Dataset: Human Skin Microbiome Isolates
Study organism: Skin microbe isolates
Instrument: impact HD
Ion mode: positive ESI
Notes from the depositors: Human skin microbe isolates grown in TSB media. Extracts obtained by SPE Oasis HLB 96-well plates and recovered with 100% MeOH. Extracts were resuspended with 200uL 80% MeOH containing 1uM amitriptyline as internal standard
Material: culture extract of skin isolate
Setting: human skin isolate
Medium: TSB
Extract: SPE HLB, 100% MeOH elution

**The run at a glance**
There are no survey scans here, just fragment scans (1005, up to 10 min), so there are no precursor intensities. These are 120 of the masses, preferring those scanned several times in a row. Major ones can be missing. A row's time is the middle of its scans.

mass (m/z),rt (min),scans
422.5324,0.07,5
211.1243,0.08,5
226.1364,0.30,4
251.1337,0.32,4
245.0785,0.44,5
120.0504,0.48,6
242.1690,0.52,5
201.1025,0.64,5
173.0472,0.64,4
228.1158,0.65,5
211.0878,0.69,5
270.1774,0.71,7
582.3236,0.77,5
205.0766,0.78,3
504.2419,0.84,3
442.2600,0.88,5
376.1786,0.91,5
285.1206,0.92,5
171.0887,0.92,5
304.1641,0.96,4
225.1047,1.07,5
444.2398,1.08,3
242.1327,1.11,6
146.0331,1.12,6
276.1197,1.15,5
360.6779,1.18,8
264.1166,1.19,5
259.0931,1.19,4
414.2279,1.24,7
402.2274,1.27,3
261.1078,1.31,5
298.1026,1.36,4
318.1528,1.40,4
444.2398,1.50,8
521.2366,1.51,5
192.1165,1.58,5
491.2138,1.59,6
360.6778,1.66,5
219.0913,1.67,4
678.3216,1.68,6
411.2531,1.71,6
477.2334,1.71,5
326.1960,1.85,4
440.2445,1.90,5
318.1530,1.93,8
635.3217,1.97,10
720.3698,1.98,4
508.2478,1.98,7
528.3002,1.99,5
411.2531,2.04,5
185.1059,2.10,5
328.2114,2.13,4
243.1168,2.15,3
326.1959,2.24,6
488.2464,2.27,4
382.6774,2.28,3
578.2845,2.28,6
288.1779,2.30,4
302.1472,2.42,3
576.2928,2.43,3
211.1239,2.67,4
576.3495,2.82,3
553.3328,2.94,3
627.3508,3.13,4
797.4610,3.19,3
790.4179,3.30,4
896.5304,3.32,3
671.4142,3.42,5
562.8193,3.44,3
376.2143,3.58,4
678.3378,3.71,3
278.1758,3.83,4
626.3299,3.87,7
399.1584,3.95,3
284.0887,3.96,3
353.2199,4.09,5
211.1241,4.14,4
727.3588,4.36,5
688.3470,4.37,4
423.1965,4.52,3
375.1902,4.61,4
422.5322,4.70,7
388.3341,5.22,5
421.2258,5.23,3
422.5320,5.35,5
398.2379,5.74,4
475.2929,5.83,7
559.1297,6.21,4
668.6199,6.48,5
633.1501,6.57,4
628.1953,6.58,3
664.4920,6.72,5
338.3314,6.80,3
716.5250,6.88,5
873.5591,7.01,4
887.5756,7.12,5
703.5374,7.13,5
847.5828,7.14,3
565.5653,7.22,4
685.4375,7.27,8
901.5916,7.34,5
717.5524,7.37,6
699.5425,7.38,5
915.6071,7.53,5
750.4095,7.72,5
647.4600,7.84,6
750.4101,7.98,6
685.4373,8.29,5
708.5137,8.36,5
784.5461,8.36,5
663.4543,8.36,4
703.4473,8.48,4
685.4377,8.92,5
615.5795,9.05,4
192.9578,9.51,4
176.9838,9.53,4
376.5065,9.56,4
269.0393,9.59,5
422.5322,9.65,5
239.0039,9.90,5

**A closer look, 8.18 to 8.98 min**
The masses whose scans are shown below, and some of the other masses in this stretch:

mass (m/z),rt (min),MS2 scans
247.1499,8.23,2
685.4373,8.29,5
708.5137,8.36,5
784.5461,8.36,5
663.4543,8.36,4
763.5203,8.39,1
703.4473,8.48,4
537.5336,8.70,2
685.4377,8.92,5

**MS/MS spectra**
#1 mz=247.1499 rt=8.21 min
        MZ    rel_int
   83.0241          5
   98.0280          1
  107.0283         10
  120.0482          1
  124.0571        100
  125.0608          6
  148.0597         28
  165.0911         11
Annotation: No confident formula. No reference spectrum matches.

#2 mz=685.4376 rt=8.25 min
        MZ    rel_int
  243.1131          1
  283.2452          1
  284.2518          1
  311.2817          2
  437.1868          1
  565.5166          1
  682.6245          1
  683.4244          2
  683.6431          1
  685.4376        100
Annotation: Composition C42H63NaO4P+; not identified further. Another ion of the same compound would help confirm this.

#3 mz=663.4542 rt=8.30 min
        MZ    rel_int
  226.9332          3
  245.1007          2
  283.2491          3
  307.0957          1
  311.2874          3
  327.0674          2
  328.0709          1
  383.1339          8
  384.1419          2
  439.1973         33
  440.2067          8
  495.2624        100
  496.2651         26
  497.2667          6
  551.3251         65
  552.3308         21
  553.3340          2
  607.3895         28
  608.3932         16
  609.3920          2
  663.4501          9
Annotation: Composition C42H64O4P+; not identified further. This scan alone may not settle the call.

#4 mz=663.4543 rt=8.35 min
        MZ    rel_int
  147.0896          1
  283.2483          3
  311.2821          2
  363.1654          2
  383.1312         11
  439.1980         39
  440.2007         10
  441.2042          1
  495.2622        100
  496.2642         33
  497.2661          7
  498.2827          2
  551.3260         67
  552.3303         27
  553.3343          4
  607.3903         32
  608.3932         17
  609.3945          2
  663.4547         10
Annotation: Composition C42H64O4P+; not identified further. This scan alone may not settle the call.

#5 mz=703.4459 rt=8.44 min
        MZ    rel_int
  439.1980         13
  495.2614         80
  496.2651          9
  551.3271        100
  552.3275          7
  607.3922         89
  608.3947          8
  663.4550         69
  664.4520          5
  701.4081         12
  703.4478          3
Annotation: Ion formula probably C42H65NaO5P+.
Annotated peaks:
  607.3922: C38H56O4P+
  663.4550: C42H64O4P+
  703.4478: C42H65NaO5P+ precursor

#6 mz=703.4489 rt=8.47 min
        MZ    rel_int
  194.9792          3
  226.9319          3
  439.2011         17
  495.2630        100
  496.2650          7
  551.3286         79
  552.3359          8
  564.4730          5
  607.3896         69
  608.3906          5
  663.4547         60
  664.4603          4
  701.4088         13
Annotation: Ion formula probably C42H65NaO5P+.
Annotated peaks:
  439.2011: C24H33NaO4P+
  495.2630: C28H41NaO4P+
  551.3286: C34H48O4P+
  663.4547: C42H64O4P+

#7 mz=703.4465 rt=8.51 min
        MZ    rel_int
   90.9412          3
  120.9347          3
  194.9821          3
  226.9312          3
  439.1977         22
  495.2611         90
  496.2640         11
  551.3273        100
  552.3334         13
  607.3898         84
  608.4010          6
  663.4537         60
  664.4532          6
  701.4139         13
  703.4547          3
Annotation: Ion formula probably C42H65NaO5P+.
Annotated peaks:
  663.4537: C42H64O4P+

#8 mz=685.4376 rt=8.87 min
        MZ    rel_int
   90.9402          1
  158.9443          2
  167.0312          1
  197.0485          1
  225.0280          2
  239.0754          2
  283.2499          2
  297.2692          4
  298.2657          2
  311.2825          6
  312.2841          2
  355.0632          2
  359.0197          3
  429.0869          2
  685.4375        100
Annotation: Composition C42H63NaO4P+; not identified further. Another ion of the same compound would help confirm this.

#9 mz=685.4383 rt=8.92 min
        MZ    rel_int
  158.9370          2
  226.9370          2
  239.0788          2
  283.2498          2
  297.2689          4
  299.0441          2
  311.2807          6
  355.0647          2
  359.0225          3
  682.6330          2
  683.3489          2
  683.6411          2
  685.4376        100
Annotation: Ion formula probably C42H63NaO4P+. Another ion of the same compound would help confirm this.

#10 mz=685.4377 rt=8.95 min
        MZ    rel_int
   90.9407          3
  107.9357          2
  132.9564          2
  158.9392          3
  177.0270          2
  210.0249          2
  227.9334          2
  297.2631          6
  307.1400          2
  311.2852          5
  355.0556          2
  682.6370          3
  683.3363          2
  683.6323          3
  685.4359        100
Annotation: Ion formula probably C42H63NaO4P+. Another ion of the same compound would help confirm this.

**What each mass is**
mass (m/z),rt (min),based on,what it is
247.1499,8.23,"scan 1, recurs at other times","unlabelled (perhaps background, or a peak's tail)"
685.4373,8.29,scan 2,probably C42H63NaO4P+
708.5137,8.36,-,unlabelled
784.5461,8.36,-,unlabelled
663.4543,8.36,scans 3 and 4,probably C42H64O4P+
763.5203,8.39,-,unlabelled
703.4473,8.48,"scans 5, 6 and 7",tentatively C42H65NaO5P+
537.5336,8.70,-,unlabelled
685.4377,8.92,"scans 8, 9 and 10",probably C42H63NaO4P+